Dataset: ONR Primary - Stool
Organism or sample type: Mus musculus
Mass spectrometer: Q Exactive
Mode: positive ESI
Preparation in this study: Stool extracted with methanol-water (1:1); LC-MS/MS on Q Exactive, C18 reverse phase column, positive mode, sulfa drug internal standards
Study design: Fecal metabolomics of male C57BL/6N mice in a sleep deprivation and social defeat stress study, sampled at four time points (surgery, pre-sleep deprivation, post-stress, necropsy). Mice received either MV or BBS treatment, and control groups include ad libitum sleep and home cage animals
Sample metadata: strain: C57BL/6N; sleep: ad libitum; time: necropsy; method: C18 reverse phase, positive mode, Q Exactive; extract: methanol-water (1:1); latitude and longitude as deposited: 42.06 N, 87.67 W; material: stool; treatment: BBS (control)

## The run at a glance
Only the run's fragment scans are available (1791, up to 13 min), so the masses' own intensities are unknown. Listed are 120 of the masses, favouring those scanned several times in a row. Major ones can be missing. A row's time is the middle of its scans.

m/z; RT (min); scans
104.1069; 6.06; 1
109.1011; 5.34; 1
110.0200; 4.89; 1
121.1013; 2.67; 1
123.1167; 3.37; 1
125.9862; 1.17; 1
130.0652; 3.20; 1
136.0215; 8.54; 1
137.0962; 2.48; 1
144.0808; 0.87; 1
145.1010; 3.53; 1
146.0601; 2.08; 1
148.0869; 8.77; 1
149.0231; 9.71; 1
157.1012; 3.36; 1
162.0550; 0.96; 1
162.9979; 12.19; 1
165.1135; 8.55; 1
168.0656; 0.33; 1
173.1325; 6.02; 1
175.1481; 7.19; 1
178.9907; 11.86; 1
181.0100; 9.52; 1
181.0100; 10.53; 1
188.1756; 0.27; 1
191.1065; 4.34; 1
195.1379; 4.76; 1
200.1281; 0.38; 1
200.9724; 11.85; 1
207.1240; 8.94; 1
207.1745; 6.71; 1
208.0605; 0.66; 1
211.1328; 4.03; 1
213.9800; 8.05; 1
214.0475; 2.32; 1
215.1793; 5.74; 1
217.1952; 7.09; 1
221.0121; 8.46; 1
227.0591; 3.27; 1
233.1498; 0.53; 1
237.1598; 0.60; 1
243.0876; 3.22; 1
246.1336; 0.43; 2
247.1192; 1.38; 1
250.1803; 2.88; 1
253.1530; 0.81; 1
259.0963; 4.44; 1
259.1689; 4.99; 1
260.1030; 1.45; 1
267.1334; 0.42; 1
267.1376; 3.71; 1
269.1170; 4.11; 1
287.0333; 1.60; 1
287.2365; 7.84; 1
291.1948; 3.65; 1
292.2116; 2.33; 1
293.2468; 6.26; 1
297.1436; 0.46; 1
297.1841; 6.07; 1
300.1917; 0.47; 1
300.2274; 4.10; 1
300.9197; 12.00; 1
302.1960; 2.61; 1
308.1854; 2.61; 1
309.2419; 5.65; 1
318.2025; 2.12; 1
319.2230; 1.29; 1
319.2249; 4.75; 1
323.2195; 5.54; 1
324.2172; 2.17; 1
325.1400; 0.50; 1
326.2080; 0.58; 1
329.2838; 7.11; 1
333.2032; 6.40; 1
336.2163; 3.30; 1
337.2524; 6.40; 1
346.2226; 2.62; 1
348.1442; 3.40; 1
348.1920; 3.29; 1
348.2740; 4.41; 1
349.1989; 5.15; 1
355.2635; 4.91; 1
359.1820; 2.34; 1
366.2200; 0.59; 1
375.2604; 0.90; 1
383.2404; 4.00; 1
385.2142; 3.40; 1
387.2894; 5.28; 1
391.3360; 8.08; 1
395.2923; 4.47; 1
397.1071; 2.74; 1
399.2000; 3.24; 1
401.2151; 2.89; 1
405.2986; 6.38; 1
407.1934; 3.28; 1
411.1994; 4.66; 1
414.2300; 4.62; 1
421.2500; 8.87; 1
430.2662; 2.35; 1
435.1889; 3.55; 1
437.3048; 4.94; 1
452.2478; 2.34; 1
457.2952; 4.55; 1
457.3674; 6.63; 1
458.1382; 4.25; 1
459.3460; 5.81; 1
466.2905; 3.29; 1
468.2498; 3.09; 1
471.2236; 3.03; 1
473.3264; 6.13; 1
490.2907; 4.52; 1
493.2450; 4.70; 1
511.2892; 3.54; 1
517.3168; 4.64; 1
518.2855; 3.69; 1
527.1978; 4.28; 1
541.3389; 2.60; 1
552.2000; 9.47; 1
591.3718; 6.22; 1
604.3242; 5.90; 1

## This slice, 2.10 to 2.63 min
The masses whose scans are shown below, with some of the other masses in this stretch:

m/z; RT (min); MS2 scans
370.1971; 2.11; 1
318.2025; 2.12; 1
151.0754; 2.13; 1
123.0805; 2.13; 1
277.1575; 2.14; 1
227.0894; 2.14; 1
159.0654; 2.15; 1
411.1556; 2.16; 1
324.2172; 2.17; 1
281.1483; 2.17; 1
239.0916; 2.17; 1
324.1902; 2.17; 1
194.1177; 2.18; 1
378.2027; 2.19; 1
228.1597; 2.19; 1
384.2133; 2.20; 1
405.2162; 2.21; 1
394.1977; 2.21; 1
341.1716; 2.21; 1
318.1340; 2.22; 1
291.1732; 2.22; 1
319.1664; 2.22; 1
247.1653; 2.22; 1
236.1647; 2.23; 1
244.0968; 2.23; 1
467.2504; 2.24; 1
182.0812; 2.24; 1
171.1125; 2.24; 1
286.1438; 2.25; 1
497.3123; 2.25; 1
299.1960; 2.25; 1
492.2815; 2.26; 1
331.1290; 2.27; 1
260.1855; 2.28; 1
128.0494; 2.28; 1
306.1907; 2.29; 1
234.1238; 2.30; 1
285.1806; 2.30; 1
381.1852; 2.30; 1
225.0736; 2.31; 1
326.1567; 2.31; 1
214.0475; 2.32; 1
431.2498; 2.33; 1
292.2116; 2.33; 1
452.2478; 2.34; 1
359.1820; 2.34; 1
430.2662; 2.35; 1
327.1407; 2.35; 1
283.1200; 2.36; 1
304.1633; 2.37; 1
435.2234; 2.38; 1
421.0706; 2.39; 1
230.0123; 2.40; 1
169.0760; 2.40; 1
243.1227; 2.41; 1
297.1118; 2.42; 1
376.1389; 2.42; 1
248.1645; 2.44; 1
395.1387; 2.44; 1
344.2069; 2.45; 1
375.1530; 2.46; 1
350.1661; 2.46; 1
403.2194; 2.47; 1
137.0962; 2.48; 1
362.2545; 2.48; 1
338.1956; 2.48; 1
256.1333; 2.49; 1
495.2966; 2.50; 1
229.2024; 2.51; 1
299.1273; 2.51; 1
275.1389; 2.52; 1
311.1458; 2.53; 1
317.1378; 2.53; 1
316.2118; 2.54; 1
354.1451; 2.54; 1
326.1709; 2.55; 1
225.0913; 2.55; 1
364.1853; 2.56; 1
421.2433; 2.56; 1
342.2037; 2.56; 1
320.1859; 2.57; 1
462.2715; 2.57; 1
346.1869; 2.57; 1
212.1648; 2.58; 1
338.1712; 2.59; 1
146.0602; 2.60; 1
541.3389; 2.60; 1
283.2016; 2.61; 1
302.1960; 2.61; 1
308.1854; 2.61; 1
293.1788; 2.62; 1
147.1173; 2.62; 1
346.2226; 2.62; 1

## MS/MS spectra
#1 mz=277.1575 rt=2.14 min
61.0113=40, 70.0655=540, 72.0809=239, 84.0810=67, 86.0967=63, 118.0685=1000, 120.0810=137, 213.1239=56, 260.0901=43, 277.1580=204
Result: Likely formula C12H24N2O3S ([M+H]+, ion C12H25N2O3S+). Estimated probability 0.98.
Peak formulas, by exact mass: 61.0113 C2H5S+; 70.0655 C4H8N+; 72.0809 C4H10N+; 84.0810 C5H10N+; 86.0967 C5H12N+; 118.0685 C5H12NS+; 120.0810 C8H10N+; 213.1239 C10H17N2O3+; 277.1580 precursor

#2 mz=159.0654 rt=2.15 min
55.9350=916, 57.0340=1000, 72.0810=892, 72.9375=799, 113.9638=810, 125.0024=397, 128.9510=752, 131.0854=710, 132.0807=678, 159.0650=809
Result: Low-mass fragments fit 57.0340 C3H5O+. No confident formula. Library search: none.

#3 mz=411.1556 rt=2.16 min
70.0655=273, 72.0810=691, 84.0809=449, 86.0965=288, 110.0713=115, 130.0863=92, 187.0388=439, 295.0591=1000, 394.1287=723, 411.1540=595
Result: Losses from the precursor: NH3 to 394.1287. Formula candidates: C22H23N2O6+, score 0.76. If C22H23N2O6+: fragments: 394.1287 C22H20NO6+, 295.0591 C17H11O5+, 187.0388 C11H7O3+, 130.0863 C6H12NO2+, 86.0965 C5H12N+, 84.0809 C5H10N+, 72.0810 C4H10N+, 70.0655 C4H8N+. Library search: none.

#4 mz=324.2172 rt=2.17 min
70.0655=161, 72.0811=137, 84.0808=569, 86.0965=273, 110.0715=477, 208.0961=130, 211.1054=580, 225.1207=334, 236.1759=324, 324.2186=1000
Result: Best ion formula, uncertain: C18H30NO4+.

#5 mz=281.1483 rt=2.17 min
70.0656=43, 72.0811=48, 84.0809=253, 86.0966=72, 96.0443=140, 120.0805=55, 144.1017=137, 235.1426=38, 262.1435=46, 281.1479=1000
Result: Losses from the precursor: CH2O2 to 235.1426. Formula candidates: C14H21N2O4+, score 0.56. Top candidate: [M+H]+ of C14H20N2O4. If C14H21N2O4+: fragments: 144.1017 C7H14NO2+, 120.0805 C8H10N+, 96.0443 C5H6NO+, 86.0966 C5H12N+, 84.0809 C5H10N+, 72.0811 C4H10N+, 70.0656 C4H8N+. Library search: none.

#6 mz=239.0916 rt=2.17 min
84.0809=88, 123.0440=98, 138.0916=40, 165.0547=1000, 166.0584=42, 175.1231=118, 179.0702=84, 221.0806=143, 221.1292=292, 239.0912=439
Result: Likely formula C12H14O5 ([M+H]+, ion C12H15O5+). This scan alone may not settle the call. Estimated probability 0.72.
Peak formulas, by exact mass: 123.0440 C7H7O2+; 165.0547 C9H9O3+ loss of C3H6O2; 179.0702 C10H11O3+ loss of C2H4O2; 221.0806 C12H13O4+ loss of H2O; 239.0912 precursor

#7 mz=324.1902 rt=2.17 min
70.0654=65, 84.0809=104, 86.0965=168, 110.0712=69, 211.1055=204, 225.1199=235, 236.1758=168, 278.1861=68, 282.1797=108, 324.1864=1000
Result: Losses from the precursor: C2H2O to 282.1797, CH2O2 to 278.1861. Low-mass fragments fit 110.0712 C5H8N3+, 86.0965 C5H12N+, 84.0809 C5H10N+, 70.0654 C4H8N+. No confident formula. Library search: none.

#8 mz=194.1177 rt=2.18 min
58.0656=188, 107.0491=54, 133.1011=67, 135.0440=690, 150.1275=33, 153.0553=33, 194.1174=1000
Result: [M]+ of C11H16NO2; a weak lead is (4-carboxyphenyl)methyl-trimethylazanium, C[N+](C)(C)Cc1ccc(C(=O)O)cc1 or something close to it. Estimated probability 0.52.
Peak formulas, by exact mass: 58.0656 C3H8N+; 107.0491 C7H7O+ loss of C4H9NO; 133.1011 C10H13+ loss of CH3NO2; 135.0440 C8H7O2+ loss of C3H9N; 150.1275 C10H16N+ loss of CO2; 194.1174 precursor
Candidates for C11H16NO2 [M]+, with the chance of each: (4-carboxyphenyl)methyl-trimethylazanium, C[N+](C)(C)Cc1ccc(C(=O)O)cc1 0.48; (3-carboxyphenyl)methyl-trimethylazanium, C[N+](C)(C)Cc1cccc(C(=O)O)c1 0.06; none of these 0.46

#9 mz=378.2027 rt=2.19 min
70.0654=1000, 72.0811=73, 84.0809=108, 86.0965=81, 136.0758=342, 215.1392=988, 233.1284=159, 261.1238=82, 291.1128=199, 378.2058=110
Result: [M+H]+ of C19H27N3O5; a weak lead is Tyr-Pro-Val, CC(C)C(NC(=O)C1CCCN1C(=O)C(N)Cc1ccc(O)cc1)C(=O)O or something close to it. Estimated probability 0.69.
Peak formulas, by exact mass: 70.0654 C4H8N+; 72.0811 C4H10N+; 84.0809 C5H10N+; 86.0965 C5H12N+; 136.0758 C8H10NO+; 215.1392 C10H19N2O3+; 233.1284 C13H17N2O2+; 261.1238 C14H17N2O3+; 378.2058 precursor

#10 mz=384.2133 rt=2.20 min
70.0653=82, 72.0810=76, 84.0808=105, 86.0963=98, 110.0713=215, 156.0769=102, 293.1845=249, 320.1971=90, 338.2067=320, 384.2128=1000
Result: Likely formula C18H29N3O6 ([M+H]+, ion C18H30N3O6+). Estimated probability 0.77.
Peak formulas, by exact mass: 70.0653 C4H8N+; 72.0810 C4H10N+; 84.0808 C5H10N+; 86.0963 C5H12N+; 110.0713 C5H8N3+; 156.0769 C6H10N3O2+; 320.1971 C17H26N3O3+ loss of CH2O2 + H2O; 338.2067 C17H28N3O4+ loss of CH2O2; 384.2128 precursor
Candidates for C18H29N3O6 [M+H]+, with the chance of each: O=C(O)CCCCCCCCCC(O)C(=O)NC(Cc1cnc[nH]1)C(=O)O (in silico) 0.12; O=C(CCCCCCCC(=O)OCCCO)NC(Cc1c[nH]cn1)C(=O)O (in silico) 0.03; none of these 0.85

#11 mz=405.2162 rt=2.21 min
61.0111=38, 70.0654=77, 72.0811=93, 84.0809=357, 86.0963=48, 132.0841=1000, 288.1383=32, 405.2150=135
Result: Low-mass fragments fit 84.0809 C5H10N+, 72.0811 C4H10N+, 70.0654 C4H8N+. Formula candidates: C17H33N4O5S+, score 0.16. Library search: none.

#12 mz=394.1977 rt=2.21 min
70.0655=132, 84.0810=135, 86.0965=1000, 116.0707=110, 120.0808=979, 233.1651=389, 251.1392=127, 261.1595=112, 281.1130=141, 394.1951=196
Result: [M+H]+ of C19H27N3O6; a weak lead is Ile-Phe-Asp, CCC(C)C(N)C(=O)NC(Cc1ccccc1)C(=O)NC(CC(=O)O)C(=O)O or something close to it. Estimated probability 0.51.
Peak formulas, by exact mass: 70.0655 C4H8N+; 84.0810 C5H10N+; 86.0965 C5H12N+; 116.0707 C5H10NO2+; 120.0808 C8H10N+; 233.1651 C14H21N2O+; 251.1392 C13H19N2O3+; 261.1595 C15H21N2O2+; 281.1130 C13H17N2O5+; 394.1951 precursor

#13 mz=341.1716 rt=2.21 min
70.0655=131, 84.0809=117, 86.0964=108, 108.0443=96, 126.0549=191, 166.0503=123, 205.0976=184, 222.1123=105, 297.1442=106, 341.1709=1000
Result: Best ion formula, uncertain: C16H25N2O6+. This scan alone may not settle the call. Estimated probability 0.73.
Peak formulas, by exact mass: 70.0655 C4H8N+; 84.0809 C5H10N+; 86.0964 C5H12N+; 108.0443 C6H6NO+; 126.0549 C6H8NO2+; 166.0503 C8H8NO3+; 205.0976 C11H13N2O2+; 222.1123 C12H16NO3+; 297.1442 C14H21N2O5+ loss of C2H4O; 341.1709 precursor

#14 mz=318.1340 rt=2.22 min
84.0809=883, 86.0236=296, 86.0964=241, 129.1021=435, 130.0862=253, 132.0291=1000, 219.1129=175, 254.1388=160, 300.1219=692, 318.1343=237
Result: Best ion formula, uncertain: C17H20NO5+. This scan alone may not settle the call. Estimated probability 0.68.
Peak formulas, by exact mass: 84.0809 C5H10N+; 86.0236 C3H4NO2+; 86.0964 C5H12N+; 130.0862 C6H12NO2+; 132.0291 C4H6NO4+; 300.1219 C17H18NO4+ loss of H2O; 318.1343 precursor

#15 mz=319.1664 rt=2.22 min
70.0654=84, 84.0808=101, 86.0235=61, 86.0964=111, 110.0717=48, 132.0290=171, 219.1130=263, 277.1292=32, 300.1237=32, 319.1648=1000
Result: Best ion formula, uncertain: C17H23N2O4+. Estimated probability 0.67.
Peak formulas, by exact mass: 70.0654 C4H8N+; 84.0808 C5H10N+; 86.0235 C3H4NO2+; 86.0964 C5H12N+; 132.0290 C4H6NO4+; 219.1130 C12H15N2O2+; 319.1648 precursor

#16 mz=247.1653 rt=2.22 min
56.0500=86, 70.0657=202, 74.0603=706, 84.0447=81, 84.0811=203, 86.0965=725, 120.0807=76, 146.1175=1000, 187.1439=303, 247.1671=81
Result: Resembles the [M+H]+ spectrum of Thr-Ile (CCC(C)C(NC(=O)C(N)C(C)O)C(=O)O, m/z 233.1496); the precursor differs by +CH2. 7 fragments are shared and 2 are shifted. Formula C11H22N2O4, [M+H]+. Treat the relationship as a lead only.
Peak formulas, by exact mass: 56.0500 C3H6N+; 70.0657 C4H8N+; 74.0603 C3H8NO+; 84.0447 C4H6NO+; 84.0811 C5H10N+; 86.0965 C5H12N+; 120.0807 C8H10N+; 146.1175 C7H16NO2+; 187.1439 C9H19N2O2+ loss of C2H4O2; 247.1671 precursor

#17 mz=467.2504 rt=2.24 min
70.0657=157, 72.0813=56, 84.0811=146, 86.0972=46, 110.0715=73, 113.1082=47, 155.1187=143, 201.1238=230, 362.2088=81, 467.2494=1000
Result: Likely formula C22H34N4O7 ([M+H]+, ion C22H35N4O7+). This scan alone may not settle the call. Estimated probability 0.70.
Peak formulas, by exact mass: 70.0657 C4H8N+; 72.0813 C4H10N+; 84.0811 C5H10N+; 86.0972 C5H12N+; 110.0715 C5H8N3+; 113.1082 C6H13N2+; 155.1187 C8H15N2O+; 201.1238 C9H17N2O3+; 467.2494 precursor

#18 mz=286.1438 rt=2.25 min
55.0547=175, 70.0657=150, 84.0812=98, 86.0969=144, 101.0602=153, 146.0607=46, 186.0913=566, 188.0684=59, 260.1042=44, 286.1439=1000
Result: Ion formula C17H20NO3+; adduct and structure open. Estimated probability 1.00.
Peak formulas, by exact mass: 55.0547 C4H7+; 70.0657 C4H8N+; 84.0812 C5H10N+; 86.0969 C5H12N+; 101.0602 C5H9O2+; 146.0607 C9H8NO+; 186.0913 C12H12NO+; 286.1439 precursor

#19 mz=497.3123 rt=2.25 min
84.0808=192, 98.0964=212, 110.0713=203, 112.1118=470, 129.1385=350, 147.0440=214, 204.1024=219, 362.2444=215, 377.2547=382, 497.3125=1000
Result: Likely formula C28H40N4O4 ([M+H]+, ion C28H41N4O4+). Estimated probability 0.93.
Peak formulas, by exact mass: 84.0808 C5H10N+; 98.0964 C6H12N+; 110.0713 C5H8N3+; 112.1118 C7H14N+; 129.1385 C7H17N2+; 147.0440 C9H7O2+; 204.1024 C12H14NO2+; 362.2444 C20H32N3O3+; 377.2547 C20H33N4O3+; 497.3125 precursor
Candidates for C28H40N4O4 [M+H]+, with the chance of each: O=C1CC(c2ccc(O)cc2)NCCCNCCCCN(C(=O)CCc2ccc(O)cc2)CCCN1 (in silico) 0.20; none of these 0.80

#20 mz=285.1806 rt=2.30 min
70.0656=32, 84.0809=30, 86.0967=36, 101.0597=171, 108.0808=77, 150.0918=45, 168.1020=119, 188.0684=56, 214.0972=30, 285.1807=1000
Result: Best ion formula, uncertain: C14H25N2O4+. Estimated probability 0.58.
Peak formulas, by exact mass: 70.0656 C4H8N+; 84.0809 C5H10N+; 86.0967 C5H12N+; 101.0597 C5H9O2+; 108.0808 C7H10N+; 150.0918 C9H12NO+; 168.1020 C9H14NO2+; 285.1807 precursor
Candidates for C14H24N2O4 [M+H]+, with the chance of each: O=C(O)CCCCN=CCCC=NCCCCC(=O)O (in silico) 0.13; none of these 0.87

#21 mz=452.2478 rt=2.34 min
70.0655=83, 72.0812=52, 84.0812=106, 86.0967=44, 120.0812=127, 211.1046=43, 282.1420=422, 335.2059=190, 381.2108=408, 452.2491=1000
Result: Likely formula C19H35N5O6 ([M+Na]+, ion C19H35N5NaO6+). Estimated probability 0.94.
Peak formulas, by exact mass: 70.0655 C4H8N+; 72.0812 C4H10N+; 84.0812 C5H10N+; 86.0967 C5H12N+; 120.0812 C8H10N+; 335.2059 C15H28N4NaO3+; 381.2108 C16H30N4NaO5+ loss of C3H5NO; 452.2491 precursor

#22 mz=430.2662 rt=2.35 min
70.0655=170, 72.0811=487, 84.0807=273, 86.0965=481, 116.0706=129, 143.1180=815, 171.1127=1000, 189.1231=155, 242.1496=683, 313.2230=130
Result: Appears at about the same time as scan 21, and the two masses fit one molecule, C19H35N5O6, as [M+Na]+ there and [M+H]+ here. So this ion is probably C19H36N5O6+.
Peak formulas, by exact mass: 70.0655 C4H8N+; 72.0811 C4H10N+; 84.0807 C5H10N+; 86.0965 C5H12N+; 116.0706 C5H10NO2+; 143.1180 C7H15N2O+; 171.1127 C8H15N2O2+; 189.1231 C8H17N2O3+; 242.1496 C11H20N3O3+; 313.2230 C15H29N4O3+

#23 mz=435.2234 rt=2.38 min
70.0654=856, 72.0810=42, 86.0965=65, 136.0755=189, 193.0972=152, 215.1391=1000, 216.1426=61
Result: Likely formula C21H30N4O6 ([M+H]+, ion C21H31N4O6+). Estimated probability 1.00.
Peak formulas, by exact mass: 70.0654 C4H8N+; 72.0810 C4H10N+; 86.0965 C5H12N+; 136.0755 C8H10NO+; 193.0972 C10H13N2O2+; 215.1391 C10H19N2O3+
Candidates for C21H30N4O6 [M+H]+, with the chance of each: CC(C)C(NC(=O)C1CCCN1C(=O)C(Cc1ccc(O)cc1)NC(=O)CN)C(=O)O (in silico) 0.21; none of these 0.79

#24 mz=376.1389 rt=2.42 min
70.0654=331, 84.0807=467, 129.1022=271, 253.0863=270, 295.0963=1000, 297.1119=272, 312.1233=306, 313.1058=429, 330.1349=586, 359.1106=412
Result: Ion formula C19H22NO7+; adduct and structure open. Estimated probability 0.98.
Peak formulas, by exact mass: 70.0654 C4H8N+; 84.0807 C5H10N+; 253.0863 C16H13O3+; 295.0963 C18H15O4+; 297.1119 C18H17O4+ loss of CH5NO3; 312.1233 C18H18NO4+ loss of CH2O2 + H2O; 313.1058 C18H17O5+ loss of CH5NO2; 330.1349 C18H20NO5+ loss of CH2O2

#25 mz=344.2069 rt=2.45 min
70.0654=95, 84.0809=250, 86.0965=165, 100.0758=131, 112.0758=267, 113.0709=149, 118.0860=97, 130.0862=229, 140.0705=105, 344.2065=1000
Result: Formula C17H29NO6 ([M+H]+), rings plus double bonds: 4. No structure assigned.
Peak formulas, by exact mass: 70.0654 C4H8N+; 84.0809 C5H10N+; 86.0965 C5H12N+; 100.0758 C5H10NO+; 112.0758 C6H10NO+; 118.0860 C5H12NO2+; 130.0862 C6H12NO2+; 140.0705 C7H10NO2+; 344.2065 precursor

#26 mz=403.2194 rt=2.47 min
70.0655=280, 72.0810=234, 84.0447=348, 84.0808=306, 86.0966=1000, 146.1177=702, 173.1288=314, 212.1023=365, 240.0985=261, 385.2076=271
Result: Likely formula C17H30N4O7 ([M+H]+, ion C17H31N4O7+). Estimated probability 0.98.
Peak formulas, by exact mass: 70.0655 C4H8N+; 72.0810 C4H10N+; 84.0447 C4H6NO+; 84.0808 C5H10N+; 86.0966 C5H12N+; 146.1177 C7H16NO2+; 173.1288 C8H17N2O2+; 212.1023 C9H14N3O3+; 240.0985 C10H14N3O4+; 385.2076 C17H29N4O6+ loss of H2O

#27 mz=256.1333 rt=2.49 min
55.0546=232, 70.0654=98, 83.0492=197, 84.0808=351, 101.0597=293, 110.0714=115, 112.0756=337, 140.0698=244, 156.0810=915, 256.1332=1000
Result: Likely formula C16H18NO2 ([M]+, ion C16H18NO2+). Estimated probability 0.87.
Peak formulas, by exact mass: 55.0546 C4H7+; 70.0654 C4H8N+; 83.0492 C5H7O+; 84.0808 C5H10N+; 101.0597 C5H9O2+; 112.0756 C6H10NO+; 140.0698 C7H10NO2+; 156.0810 C11H10N+; 256.1332 precursor
Candidates for C16H18NO2 [M]+, with the chance of each: O=C(O)CCCC[n+]1ccc(-c2ccccc2)cc1 (in silico) 0.18; O=C(O)CCCC[n+]1cccc(-c2ccccc2)c1 (in silico) 0.03; none of these 0.79

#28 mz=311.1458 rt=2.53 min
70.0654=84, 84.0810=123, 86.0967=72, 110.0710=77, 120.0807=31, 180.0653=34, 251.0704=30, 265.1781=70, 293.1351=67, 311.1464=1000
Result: Likely histidine, NC(Cc1c[nH]cn1)C(=O)O (C6H9N3O2, [2M+H]+). This ion alone may not settle the call. Estimated probability 0.72.
Peak formulas, by exact mass: 70.0654 C4H8N+; 84.0810 C5H10N+; 86.0967 C5H12N+; 110.0710 C5H8N3+ histidine immonium; 120.0807 C8H10N+; 180.0653 C9H10NO3+; 293.1351 C12H17N6O3+ loss of H2O; 311.1464 precursor

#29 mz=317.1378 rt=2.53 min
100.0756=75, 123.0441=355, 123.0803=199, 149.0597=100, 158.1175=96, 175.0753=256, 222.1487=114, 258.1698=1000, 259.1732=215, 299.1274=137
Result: Best ion formula, uncertain: C18H21O5+. Much of the strong signal is not assigned to this ion.

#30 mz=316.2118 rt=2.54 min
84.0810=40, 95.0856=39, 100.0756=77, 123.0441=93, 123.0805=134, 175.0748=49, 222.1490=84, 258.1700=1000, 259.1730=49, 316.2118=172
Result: Best ion formula, uncertain: C16H30NO5+. Estimated probability 0.66.
Peak formulas, by exact mass: 100.0756 C5H10NO+; 123.0441 C7H7O2+; 123.0805 C8H11O+; 222.1490 C13H20NO2+; 258.1700 C13H24NO4+ loss of C3H6O; 316.2118 precursor

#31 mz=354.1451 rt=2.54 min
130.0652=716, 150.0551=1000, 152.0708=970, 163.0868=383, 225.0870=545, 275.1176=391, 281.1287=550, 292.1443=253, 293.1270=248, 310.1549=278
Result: Likely formula C19H19N3O4 ([M+H]+, ion C19H20N3O4+). Estimated probability 0.87.
Peak formulas, by exact mass: 130.0652 C9H8N+; 150.0551 C8H8NO2+; 152.0708 C8H10NO2+; 163.0868 C9H11N2O+; 225.0870 C10H13N2O4+; 275.1176 C18H15N2O+ loss of CH5NO3; 281.1287 C17H17N2O2+ loss of C2H3NO2; 292.1443 C18H18N3O+ loss of CH2O3; 310.1549 C18H20N3O2+ loss of CO2
Candidates for C19H19N3O4 [M+H]+, with the chance of each: Cc1ncc(CO)c(C2NC(C(=O)O)Cc3c2[nH]c2ccccc32)c1O 0.46; Cc1ncc(CO)c(C=NC(Cc2c[nH]c3ccccc23)C(=O)O)c1O 0.09; O=C(O)C1=CC(=CC=NC(Cc2c[nH]c3ccccc23)C(=O)O)CCN1 0.03; none of these 0.42

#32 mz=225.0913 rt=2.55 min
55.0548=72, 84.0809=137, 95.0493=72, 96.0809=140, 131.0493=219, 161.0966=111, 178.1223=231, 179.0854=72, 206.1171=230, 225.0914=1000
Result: Losses from the precursor: CH2O2 to 179.0854. Low-mass fragments fit 96.0809 C6H10N+, 84.0809 C5H10N+, 55.0548 C4H7+. No confident formula. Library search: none.

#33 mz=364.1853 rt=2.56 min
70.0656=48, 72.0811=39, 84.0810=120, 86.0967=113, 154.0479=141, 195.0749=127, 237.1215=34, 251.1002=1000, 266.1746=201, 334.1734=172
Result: Low-mass fragments fit 86.0967 C5H12N+, 84.0810 C5H10N+. No confident formula. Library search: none.

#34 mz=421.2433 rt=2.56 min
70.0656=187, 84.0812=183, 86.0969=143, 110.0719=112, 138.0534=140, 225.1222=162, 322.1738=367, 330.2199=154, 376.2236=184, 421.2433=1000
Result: Likely formula C19H34N4O5 ([M+Na]+, ion C19H34N4NaO5+). This scan alone may not settle the call. Estimated probability 0.80.
Peak formulas, by exact mass: 70.0656 C4H8N+; 84.0812 C5H10N+; 86.0969 C5H12N+; 110.0719 C5H8N3+; 322.1738 C14H25N3NaO4+ loss of C5H9NO; 421.2433 precursor

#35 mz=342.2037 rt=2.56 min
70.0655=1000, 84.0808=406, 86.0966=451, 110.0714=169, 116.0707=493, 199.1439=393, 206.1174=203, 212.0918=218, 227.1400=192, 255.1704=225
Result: Likely formula C16H27N3O5 ([M+H]+, ion C16H28N3O5+). This scan alone may not settle the call. Estimated probability 0.84.
Peak formulas, by exact mass: 70.0655 C4H8N+; 84.0808 C5H10N+; 86.0966 C5H12N+; 110.0714 C5H8N3+; 116.0707 C5H10NO2+; 199.1439 C10H19N2O2+; 206.1174 C12H16NO2+; 212.0918 C10H14NO4+; 227.1400 C11H19N2O3+; 255.1704 C13H23N2O3+ loss of C3H5NO2

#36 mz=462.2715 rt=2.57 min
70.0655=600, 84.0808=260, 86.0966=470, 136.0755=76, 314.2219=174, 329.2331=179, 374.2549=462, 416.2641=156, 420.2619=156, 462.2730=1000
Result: Best ion formula, uncertain: C23H36N5O5+. This scan alone may not settle the call. Estimated probability 0.78.
Peak formulas, by exact mass: 70.0655 C4H8N+; 84.0808 C5H10N+; 86.0966 C5H12N+; 136.0755 C8H10NO+; 314.2219 C19H28N3O+; 374.2549 C20H32N5O2+ loss of C3H4O3; 416.2641 C22H34N5O3+ loss of CH2O2; 462.2730 precursor

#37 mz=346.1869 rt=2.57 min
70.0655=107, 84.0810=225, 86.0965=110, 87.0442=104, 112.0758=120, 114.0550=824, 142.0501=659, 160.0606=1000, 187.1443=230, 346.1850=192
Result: Low-mass fragments fit 160.0606 C6H10NO4+, 142.0501 C6H8NO3+, 114.0550 C5H8NO2+, 112.0758 C6H10NO+, 87.0442 C4H7O2+, 86.0965 C5H12N+, 84.0810 C5H10N+, 70.0655 C4H8N+. No confident formula. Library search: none.

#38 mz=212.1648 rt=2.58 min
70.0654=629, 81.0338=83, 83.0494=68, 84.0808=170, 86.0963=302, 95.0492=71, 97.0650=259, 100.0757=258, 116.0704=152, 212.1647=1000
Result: Ion formula C12H22NO2+; adduct and structure open. This scan alone may not settle the call. Estimated probability 0.92.
Peak formulas, by exact mass: 70.0654 C4H8N+; 81.0338 C5H5O+; 83.0494 C5H7O+; 84.0808 C5H10N+; 86.0963 C5H12N+; 95.0492 C6H7O+; 97.0650 C6H9O+; 100.0757 C5H10NO+; 116.0704 C5H10NO2+ loss of C7H12; 212.1647 precursor
Candidates for C12H18O2 [M+NH4]+, with the chance of each: 2-Octanoylfuran, CCCCCCCC(=O)c1ccco1 0.10; none of these 0.90

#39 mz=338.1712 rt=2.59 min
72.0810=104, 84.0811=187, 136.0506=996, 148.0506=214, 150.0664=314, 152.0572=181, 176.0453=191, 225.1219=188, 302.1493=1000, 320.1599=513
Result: Ion formula C16H24N3O5+; adduct and structure open. Estimated probability 0.98.
Peak formulas, by exact mass: 72.0810 C4H10N+; 84.0811 C5H10N+; 136.0506 C6H6N3O+; 148.0506 C7H6N3O+; 150.0664 C7H8N3O+; 152.0572 C7H8N2O2+•; 176.0453 C8H6N3O2+; 302.1493 C16H20N3O3+ loss of 2 H2O; 320.1599 C16H22N3O4+ loss of H2O

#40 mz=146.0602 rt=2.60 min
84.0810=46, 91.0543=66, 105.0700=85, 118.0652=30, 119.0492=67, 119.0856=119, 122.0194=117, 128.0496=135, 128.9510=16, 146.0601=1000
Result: Ion formula C9H8NO+; adduct and structure open.

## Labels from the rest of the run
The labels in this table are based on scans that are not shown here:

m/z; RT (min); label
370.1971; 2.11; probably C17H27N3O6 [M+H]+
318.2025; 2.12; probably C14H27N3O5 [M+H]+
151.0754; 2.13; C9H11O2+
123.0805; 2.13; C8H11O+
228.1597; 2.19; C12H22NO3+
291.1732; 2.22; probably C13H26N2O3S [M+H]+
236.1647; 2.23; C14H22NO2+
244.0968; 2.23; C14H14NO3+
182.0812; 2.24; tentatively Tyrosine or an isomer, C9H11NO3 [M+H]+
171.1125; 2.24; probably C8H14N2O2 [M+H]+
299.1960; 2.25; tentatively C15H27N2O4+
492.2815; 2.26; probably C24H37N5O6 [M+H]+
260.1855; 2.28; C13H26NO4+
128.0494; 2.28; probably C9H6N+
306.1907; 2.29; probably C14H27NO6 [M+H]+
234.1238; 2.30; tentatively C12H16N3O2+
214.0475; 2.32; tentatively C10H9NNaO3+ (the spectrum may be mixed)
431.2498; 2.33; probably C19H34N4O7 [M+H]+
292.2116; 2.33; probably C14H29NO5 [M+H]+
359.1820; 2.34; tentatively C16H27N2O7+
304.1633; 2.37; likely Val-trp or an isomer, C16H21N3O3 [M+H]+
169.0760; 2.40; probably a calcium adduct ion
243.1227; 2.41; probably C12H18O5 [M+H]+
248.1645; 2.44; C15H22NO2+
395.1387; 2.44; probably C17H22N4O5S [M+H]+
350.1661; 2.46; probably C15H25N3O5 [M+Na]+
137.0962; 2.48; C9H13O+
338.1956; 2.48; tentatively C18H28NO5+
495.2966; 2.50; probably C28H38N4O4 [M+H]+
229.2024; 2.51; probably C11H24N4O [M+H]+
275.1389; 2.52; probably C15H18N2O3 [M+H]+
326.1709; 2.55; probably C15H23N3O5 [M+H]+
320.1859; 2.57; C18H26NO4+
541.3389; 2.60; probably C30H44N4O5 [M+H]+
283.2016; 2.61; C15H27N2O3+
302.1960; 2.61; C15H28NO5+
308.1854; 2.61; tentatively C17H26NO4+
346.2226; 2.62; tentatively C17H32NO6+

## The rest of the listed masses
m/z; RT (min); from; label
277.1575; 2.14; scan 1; probably C12H24N2O3S [M+H]+
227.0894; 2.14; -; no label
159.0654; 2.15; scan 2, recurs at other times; no label (perhaps background, or a peak's tail)
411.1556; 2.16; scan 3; no label
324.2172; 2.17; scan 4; tentatively C18H30NO4+
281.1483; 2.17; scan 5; no label
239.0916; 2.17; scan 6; probably C12H14O5 [M+H]+
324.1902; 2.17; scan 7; no label
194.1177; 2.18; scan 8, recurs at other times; tentatively (4-carboxyphenyl)methyl-trimethylazanium or an isomer, C11H16NO2 [M]+, usually a lab contaminant (perhaps background, or a peak's tail)
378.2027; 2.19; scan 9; tentatively Tyr-Pro-Val or an isomer, C19H27N3O5 [M+H]+
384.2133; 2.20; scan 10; probably C18H29N3O6 [M+H]+
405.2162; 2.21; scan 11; no label
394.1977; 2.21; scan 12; tentatively Ile-Phe-Asp or an isomer, C19H27N3O6 [M+H]+
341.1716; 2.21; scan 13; tentatively C16H25N2O6+
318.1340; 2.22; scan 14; tentatively C17H20NO5+
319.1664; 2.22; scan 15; tentatively C17H23N2O4+
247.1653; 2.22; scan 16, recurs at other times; probably C11H22N2O4 [M+H]+ (perhaps background, or a peak's tail)
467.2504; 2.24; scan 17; probably C22H34N4O7 [M+H]+
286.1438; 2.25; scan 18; C17H20NO3+
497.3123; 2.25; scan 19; probably C28H40N4O4 [M+H]+
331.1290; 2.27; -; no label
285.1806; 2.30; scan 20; tentatively C14H25N2O4+
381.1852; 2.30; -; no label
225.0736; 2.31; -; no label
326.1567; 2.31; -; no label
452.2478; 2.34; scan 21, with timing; probably [M+Na]+ of the molecule that gives 430.2662 (C19H35N5O6)
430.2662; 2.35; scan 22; probably C19H35N5O6 [M+H]+
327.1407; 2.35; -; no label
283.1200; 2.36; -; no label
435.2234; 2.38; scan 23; probably C21H30N4O6 [M+H]+
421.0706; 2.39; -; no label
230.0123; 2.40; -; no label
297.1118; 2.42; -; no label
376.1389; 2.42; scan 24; C19H22NO7+
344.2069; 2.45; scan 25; probably C17H29NO6 [M+H]+
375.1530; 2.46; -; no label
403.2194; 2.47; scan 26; probably C17H30N4O7 [M+H]+
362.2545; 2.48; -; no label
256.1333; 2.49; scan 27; probably C16H18NO2 [M]+
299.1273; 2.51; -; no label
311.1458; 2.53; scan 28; likely histidine, C6H9N3O2 [2M+H]+
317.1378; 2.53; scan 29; tentatively C18H21O5+ (the spectrum may be mixed)
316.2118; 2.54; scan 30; tentatively C16H30NO5+
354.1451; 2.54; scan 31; probably C19H19N3O4 [M+H]+
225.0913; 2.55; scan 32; no label
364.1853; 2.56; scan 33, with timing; probably [M+Na]+ of the molecule that gives 342.2037 (C16H27N3O5)
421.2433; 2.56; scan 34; probably C19H34N4O5 [M+Na]+
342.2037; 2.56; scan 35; probably C16H27N3O5 [M+H]+
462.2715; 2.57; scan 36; tentatively C23H36N5O5+
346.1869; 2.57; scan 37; no label
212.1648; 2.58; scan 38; probably C12H22NO2+
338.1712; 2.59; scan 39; C16H24N3O5+
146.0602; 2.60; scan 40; probably C9H8NO+
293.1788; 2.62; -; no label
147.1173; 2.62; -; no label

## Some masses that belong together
- At 2.35 min, 2 masses probably come from one molecule, C19H35N5O6: 430.2662 [M+H]+ and 452.2478 [M+Na]+.
- At 2.56 min, 2 masses probably come from one molecule, C16H27N3O5: 342.2037 [M+H]+ and 364.1853 [M+Na]+.